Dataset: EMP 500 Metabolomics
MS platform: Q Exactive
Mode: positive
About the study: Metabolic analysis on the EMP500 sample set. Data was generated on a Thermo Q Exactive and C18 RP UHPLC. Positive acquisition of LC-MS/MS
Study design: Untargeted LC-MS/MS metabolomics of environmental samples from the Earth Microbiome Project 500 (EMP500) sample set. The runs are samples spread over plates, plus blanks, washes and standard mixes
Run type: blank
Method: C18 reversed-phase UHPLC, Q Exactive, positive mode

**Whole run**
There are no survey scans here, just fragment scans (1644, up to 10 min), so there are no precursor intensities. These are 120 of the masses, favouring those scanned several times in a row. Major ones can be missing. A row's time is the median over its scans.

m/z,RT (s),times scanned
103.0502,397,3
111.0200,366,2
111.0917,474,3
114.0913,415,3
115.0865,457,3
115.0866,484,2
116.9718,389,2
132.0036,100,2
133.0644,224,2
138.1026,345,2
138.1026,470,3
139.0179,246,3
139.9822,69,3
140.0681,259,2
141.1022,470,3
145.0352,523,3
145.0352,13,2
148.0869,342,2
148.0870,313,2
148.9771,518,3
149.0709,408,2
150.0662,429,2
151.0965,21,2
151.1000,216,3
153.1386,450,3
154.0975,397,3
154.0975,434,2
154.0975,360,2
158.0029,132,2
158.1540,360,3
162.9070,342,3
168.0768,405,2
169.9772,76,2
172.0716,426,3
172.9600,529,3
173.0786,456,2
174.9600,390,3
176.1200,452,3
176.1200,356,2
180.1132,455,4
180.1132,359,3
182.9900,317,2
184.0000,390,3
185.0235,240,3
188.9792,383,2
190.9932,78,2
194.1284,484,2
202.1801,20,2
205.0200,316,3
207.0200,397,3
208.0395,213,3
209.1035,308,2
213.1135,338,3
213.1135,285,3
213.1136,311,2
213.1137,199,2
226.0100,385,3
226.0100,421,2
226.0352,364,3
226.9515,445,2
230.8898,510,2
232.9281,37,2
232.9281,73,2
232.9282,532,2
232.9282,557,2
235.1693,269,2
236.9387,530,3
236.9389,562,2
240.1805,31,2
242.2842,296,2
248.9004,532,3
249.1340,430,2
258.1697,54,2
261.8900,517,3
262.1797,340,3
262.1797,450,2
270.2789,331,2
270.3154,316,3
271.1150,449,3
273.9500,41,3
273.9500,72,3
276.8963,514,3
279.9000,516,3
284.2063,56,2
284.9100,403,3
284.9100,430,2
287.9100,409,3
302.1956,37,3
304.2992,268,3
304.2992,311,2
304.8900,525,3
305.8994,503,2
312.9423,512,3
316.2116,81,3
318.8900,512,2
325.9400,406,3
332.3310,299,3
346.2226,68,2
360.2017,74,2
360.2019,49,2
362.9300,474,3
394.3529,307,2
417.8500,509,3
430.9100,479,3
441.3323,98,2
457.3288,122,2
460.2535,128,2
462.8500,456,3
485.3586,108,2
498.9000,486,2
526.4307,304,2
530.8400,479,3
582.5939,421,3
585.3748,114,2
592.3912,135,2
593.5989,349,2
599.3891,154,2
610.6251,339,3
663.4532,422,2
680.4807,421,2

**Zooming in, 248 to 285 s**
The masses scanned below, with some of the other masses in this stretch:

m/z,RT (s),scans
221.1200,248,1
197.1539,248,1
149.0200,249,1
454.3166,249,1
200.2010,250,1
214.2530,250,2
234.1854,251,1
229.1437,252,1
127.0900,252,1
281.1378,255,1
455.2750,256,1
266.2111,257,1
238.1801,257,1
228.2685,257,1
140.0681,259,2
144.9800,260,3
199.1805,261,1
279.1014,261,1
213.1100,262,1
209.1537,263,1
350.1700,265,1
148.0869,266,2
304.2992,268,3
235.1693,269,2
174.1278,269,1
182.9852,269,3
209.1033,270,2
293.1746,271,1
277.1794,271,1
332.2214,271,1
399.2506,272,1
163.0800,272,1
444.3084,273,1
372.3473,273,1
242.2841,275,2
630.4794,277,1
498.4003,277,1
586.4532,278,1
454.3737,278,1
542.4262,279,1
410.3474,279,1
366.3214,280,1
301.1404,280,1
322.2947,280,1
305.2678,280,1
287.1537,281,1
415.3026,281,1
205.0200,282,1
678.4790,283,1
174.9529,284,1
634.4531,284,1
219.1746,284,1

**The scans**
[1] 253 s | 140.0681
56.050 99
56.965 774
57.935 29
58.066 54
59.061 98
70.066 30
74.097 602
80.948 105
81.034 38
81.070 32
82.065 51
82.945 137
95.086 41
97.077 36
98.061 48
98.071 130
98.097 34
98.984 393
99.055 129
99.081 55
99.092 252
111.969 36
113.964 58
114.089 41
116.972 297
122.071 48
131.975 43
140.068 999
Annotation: By mass alone: 99.055 C4H7N2O+, 98.071 C4H8N3+, 98.061 C5H8NO+, 58.066 C3H8N+, 56.050 C3H6N+. No confident formula. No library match.

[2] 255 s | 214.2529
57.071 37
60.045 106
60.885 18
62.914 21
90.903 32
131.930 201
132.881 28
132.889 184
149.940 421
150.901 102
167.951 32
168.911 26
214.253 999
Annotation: Best ion formula, uncertain: C14H32N+.

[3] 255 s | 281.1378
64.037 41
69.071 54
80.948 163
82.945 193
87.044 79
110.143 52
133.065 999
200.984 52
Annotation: Best ion formula, uncertain: C15H21O5+.
Peak assignments:
  69.071: C5H9+
  87.044: C4H7O2+ (C11H14O3 lost)
  133.065: C9H9O+ (C6H12O4 lost)

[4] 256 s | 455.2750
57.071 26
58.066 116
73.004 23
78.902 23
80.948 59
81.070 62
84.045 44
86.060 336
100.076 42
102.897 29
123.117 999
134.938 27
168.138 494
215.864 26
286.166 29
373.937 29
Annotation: Tentatively the lipid LPG O-15:1 (C21H43O8P, [M+H]+). This scan alone may not settle the call.
Peak assignments:
  81.070: C6H9+
  123.117: C9H15+

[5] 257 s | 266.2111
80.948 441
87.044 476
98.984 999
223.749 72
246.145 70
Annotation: Best ion formula, uncertain: C16H28NO2+. Another ion of the same compound would help confirm this. Much of the strong signal is not assigned to this ion.

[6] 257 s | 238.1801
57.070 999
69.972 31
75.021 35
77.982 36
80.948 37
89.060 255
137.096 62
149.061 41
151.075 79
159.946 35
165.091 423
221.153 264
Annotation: [M+NH4]+ of C14H20O2; best candidate, uncertain: 2,6-Di-tert-butyl-1,4-benzoquinone, CC(C)(C)C1=CC(=O)C=C(C(C)(C)C)C1=O.
Peak assignments:
  57.070: C4H9+ (C10H15NO2 lost)
  137.096: C9H13O+ (C5H11NO lost)
  151.075: C9H11O2+ (C5H13N lost)
  165.091: C10H13O2+ (C4H11N lost)
  221.153: C14H21O2+ (NH3 lost)
Possible structures for C14H20O2 [M+NH4]+ (probability):
  2,6-Di-tert-butyl-1,4-benzoquinone, CC(C)(C)C1=CC(=O)C=C(C(C)(C)C)C1=O 61%
  CC(C)(C)C1=CC(=O)C(C(C)(C)C)=CC1=O 12%
  not listed 27%

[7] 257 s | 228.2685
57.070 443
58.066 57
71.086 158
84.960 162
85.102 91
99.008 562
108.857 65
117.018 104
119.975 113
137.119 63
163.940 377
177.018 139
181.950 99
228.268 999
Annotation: Composition C15H34N+; not identified further.

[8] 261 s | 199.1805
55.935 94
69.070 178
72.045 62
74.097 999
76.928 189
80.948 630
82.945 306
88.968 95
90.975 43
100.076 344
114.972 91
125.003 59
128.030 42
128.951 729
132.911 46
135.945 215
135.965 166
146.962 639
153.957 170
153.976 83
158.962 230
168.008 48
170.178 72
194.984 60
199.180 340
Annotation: Best ion formula, uncertain: C11H23N2O+. Much of the strong signal is not assigned to this ion.

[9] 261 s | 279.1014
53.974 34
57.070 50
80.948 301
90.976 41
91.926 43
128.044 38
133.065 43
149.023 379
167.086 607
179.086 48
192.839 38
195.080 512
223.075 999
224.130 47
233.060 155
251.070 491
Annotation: Ion C18H15O3+, likely [M+H]+ of C18H14O3; structure open.
Peak assignments:
  133.065: C9H9O+ (C9H6O2 lost)
  149.023: C8H5O3+ (C10H10 lost)
  167.086: C13H11+ (C5H4O3 lost)
  179.086: C14H11+ (C4H4O3 lost)
  195.080: C14H11O+ (C4H4O2 lost)
  223.075: C15H11O2+ (C3H4O lost)
  233.060: C16H9O2+ (C2H6O lost)
  251.070: C16H11O3+ (C2H4 lost)
Possible structures (probability):
  2-ethoxy-3-phenylnaphthalene-1,4-dione, CCOC1=C(c2ccccc2)C(=O)c2ccccc2C1=O as [M+H]+ 49%
  2-ethoxy-6-phenylnaphthalene-1,4-dione, CCOC1=CC(=O)c2cc(-c3ccccc3)ccc2C1=O as [M+H]+ 7%
  ethyl 2-[3-(2-hydroxyphenyl)prop-2-enoyl]benzoate, CCOC(=O)c1ccccc1C(=O)C=Cc1ccccc1O as [M+H-H2O]+ 4%
  CCOC1=C(c2ccccc2)C(=O)C(=O)c2ccccc21 as [M+H]+ (in silico) 3%
  not listed 37%

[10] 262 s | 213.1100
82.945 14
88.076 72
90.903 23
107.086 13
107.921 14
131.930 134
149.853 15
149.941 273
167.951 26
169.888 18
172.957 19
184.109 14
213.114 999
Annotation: Reads as inorganic or metal-containing ion.

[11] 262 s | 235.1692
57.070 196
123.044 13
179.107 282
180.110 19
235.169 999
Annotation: [M+H]+ of C15H22O2, probably 3,5-Ditert-butyl-4-hydroxybenzaldehyde, CC(C)(C)c1cc(C=O)cc(C(C)(C)C)c1O.
Peak assignments:
  57.070: C4H9+ from *C(C)(C)C
  123.044: C7H7O2+ (C8H16 lost)
  179.107: C11H15O2+ from *c1cc(C=O)cc(C(C)(C)C)c1O
  235.169: C15H23O2+ (precursor)
Possible structures for C15H22O2 [M+H]+ (probability):
  3,5-Ditert-butyl-4-hydroxybenzaldehyde, CC(C)(C)c1cc(C=O)cc(C(C)(C)C)c1O 88%
  3,5-Di-tert-butylsalicylaldehyde, CC(C)(C)c1cc(C=O)c(O)c(C(C)(C)C)c1 6%
  not listed 6%

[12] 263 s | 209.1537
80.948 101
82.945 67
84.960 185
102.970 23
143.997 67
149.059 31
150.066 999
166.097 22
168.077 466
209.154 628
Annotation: Composition C13H21O2+; not identified further. This scan alone may not settle the call.

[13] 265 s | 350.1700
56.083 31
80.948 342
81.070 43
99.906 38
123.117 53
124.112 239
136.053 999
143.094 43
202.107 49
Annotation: By mass alone: 124.112 C8H14N+, 123.117 C9H15+. No confident formula. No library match.

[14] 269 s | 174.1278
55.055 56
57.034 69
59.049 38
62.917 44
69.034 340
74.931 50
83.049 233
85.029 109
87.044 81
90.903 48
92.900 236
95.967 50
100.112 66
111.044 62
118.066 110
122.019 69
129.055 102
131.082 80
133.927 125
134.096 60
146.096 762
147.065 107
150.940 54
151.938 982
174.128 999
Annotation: Best ion formula, uncertain: C12H16N+. Another ion of the same compound would help confirm this.

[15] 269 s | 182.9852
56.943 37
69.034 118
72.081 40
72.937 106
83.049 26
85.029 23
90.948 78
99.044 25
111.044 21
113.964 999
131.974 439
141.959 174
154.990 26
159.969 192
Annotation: Reads as inorganic or metal-containing ion.

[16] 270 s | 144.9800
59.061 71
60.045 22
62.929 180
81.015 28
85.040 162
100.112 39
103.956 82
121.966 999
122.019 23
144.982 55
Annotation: No confident formula. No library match.

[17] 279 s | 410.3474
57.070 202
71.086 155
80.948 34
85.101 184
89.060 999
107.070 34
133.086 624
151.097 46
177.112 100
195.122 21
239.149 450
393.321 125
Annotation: [M+NH4]+ of C21H44O6; a weak lead is 2-[2-[2-[2-(2-undecoxyethoxy)ethoxy]ethoxy]ethoxy]ethanol, CCCCCCCCCCCOCCOCCOCCOCCOCCO or something close to it. Class: Organooxygen compounds.
Peak assignments:
  57.070: C4H9+
  71.086: C5H11+
  85.101: C6H13+
  151.097: C6H15O4+
  239.149: C10H23O6+ (C11H25N lost)
  393.321: C21H45O6+ (NH3 lost)

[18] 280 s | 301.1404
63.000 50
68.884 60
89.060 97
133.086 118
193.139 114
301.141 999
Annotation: Best ion formula, uncertain: C16H22NaO4+.

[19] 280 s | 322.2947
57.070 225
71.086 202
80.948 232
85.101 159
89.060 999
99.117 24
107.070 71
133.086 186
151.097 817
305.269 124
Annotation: Likely 2-[2-(2-undecoxyethoxy)ethoxy]ethanol, CCCCCCCCCCCOCCOCCOCCO or a close isomer (C17H36O4, [M+NH4]+). Class: Organooxygen compounds.
Peak assignments:
  57.070: C4H9+
  71.086: C5H11+
  85.101: C6H13+
  107.070: C4H11O3+
  151.097: C6H15O4+ (C11H25N lost)
  305.269: C17H37O4+ (NH3 lost)

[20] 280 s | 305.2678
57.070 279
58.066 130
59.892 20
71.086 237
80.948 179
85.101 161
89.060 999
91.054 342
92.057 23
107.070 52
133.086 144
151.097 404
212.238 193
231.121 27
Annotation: Comes out with scan 19, and the two masses fit one molecule, C17H36O4, as [M+NH4]+ there and [M+H]+ here. [M+H]+ of C17H36O4; a weak lead is 2-[2-(2-undecoxyethoxy)ethoxy]ethanol, CCCCCCCCCCCOCCOCCOCCO or something close to it. Class: Organooxygen compounds.
Peak assignments:
  57.070: C4H9+
  71.086: C5H11+
  85.101: C6H13+
  91.054: C7H7+
  107.070: C4H11O3+ (C13H26O lost)
  151.097: C6H15O4+ (C11H22 lost)

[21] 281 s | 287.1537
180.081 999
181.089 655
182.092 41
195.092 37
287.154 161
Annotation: Ion C20H19N2+, likely [M+H]+ of C20H18N2; structure open.
Peak assignments:
  180.081: C13H10N+ (C7H9N lost)
  181.089: C13H11N+•
  287.154: C20H19N2+ (precursor)

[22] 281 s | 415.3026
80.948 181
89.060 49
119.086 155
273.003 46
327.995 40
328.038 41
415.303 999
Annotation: Appears at about the same time as scan 17, and together they fit one molecule, C21H44O6, as [M+NH4]+ there and [M+Na]+ here. So this ion is probably C21H44NaO6+.

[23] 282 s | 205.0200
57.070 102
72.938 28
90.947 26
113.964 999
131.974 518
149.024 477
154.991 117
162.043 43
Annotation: Reads as inorganic or metal-containing ion.

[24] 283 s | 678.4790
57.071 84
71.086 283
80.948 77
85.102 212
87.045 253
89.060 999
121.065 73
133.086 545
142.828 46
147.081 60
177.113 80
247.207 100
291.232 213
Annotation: Ion C35H68NO11+, likely [M+NH4]+ of C35H64O11; structure open. Class: Phenol ethers.
Peak assignments:
  57.071: C4H9+
  71.086: C5H11+
  85.102: C6H13+
  87.045: C4H7O2+
  89.060: C4H9O2+
  121.065: C8H9O+
  133.086: C6H13O3+
  147.081: C10H11O+
  177.113: C8H17O4+
  247.207: C17H27O+
  291.232: C19H31O2+
Possible structures for C35H64O11 [M+NH4]+ (probability):
  CCCCCCCCCc1ccc(OCCOCCOCCOCCOCCOCCOCCOCCOCCOCCO)cc1 29%
  CCCCCCC(C)(C)c1ccc(OCCOCCOCCOCCOCCOCCOCCOCCOCCOCCO)cc1 14%
  CC(C)C(C)CC(C)(C)c1ccc(OCCOCCOCCOCCOCCOCCOCCOCCOCCOCCO)cc1 6%
  CC(C)CCCCCCc1ccc(OCCOCCOCCOCCOCCOCCOCCOCCOCCOCCO)cc1 3%
  not listed 48%

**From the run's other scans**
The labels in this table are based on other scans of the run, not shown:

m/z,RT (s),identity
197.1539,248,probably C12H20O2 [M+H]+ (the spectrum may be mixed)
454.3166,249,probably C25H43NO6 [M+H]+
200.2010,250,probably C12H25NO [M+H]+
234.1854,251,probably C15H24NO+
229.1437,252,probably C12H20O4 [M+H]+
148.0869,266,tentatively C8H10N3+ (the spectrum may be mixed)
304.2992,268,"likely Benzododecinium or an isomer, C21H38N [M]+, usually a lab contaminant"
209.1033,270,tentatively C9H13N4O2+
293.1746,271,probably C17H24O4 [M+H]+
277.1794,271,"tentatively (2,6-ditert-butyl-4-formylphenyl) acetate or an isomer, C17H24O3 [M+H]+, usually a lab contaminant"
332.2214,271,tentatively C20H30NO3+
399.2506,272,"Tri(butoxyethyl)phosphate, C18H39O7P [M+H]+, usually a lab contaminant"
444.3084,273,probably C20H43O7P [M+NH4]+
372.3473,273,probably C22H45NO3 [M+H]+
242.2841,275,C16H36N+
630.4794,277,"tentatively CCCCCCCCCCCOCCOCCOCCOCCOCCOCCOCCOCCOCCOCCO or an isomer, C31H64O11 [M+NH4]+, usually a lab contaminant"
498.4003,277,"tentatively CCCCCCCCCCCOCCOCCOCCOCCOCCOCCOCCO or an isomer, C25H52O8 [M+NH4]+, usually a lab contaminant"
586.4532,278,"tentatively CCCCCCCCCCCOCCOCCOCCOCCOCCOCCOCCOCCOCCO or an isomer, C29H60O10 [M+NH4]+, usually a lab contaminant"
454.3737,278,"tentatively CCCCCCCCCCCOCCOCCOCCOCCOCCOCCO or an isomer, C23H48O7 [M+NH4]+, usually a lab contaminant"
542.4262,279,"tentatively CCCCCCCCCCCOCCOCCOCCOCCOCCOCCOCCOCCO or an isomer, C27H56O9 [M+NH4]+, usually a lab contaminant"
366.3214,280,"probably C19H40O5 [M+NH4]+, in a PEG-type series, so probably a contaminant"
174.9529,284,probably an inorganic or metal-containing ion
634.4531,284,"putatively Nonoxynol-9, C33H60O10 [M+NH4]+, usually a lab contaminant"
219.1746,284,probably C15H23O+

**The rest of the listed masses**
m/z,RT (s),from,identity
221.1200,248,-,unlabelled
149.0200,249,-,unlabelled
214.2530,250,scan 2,tentatively C14H32N+
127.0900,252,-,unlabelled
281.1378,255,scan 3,tentatively C15H21O5+
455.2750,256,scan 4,"tentatively LPG O-15:1, C21H43O8P [M+H]+"
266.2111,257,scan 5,tentatively C16H28NO2+ (the spectrum may be mixed)
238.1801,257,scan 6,"tentatively 2,6-Di-tert-butyl-1,4-benzoquinone, C14H20O2 [M+NH4]+, usually a lab contaminant"
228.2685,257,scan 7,probably C15H34N+
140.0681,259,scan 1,unlabelled
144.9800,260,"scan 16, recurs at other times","unlabelled (perhaps background, or a peak's tail)"
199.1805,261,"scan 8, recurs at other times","tentatively C11H23N2O+ (the spectrum may be mixed) (perhaps background, or a peak's tail)"
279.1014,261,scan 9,probably C18H14O3 [M+H]+
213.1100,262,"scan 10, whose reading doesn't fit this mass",unlabelled
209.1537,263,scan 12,probably C13H21O2+
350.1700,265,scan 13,unlabelled
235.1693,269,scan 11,"likely 3,5-Ditert-butyl-4-hydroxybenzaldehyde, C15H22O2 [M+H]+, usually a lab contaminant"
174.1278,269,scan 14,tentatively C12H16N+
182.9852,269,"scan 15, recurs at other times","probably an inorganic or metal-containing ion (perhaps background, or a peak's tail)"
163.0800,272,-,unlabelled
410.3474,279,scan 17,"tentatively 2-[2-[2-[2-(2-undecoxyethoxy)ethoxy]ethoxy]ethoxy]ethanol or an isomer, C21H44O6 [M+NH4]+, usually a lab contaminant"
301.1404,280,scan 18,tentatively C16H22NaO4+
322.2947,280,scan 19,"likely 2-[2-(2-undecoxyethoxy)ethoxy]ethanol or an isomer, C17H36O4 [M+NH4]+, usually a lab contaminant"
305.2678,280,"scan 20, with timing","probably [M+H]+ of the molecule that gives 322.2947 (likely 2-[2-(2-undecoxyethoxy)ethoxy]ethanol or an isomer), usually a lab contaminant"
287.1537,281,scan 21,probably C20H18N2 [M+H]+
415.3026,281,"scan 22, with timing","probably [M+Na]+ of the molecule that gives 410.3474 (C21H44O6), usually a lab contaminant"
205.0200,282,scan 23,probably an inorganic or metal-containing ion
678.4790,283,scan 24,"probably C35H64O11 [M+NH4]+, in a PEG-type series, so probably a contaminant"

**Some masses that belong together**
- At 279 s, 2 masses probably come from one molecule, tentatively 2-[2-[2-[2-(2-undecoxyethoxy)ethoxy]ethoxy]ethoxy]ethanol or an isomer (C21H44O6), usually a lab contaminant: 410.3474 [M+NH4]+ and 415.3026 [M+Na]+.
- At 280 s, 2 masses probably come from one molecule, likely 2-[2-(2-undecoxyethoxy)ethoxy]ethanol or an isomer (C17H36O4), usually a lab contaminant: 322.2947 [M+NH4]+ and 305.2678 [M+H]+.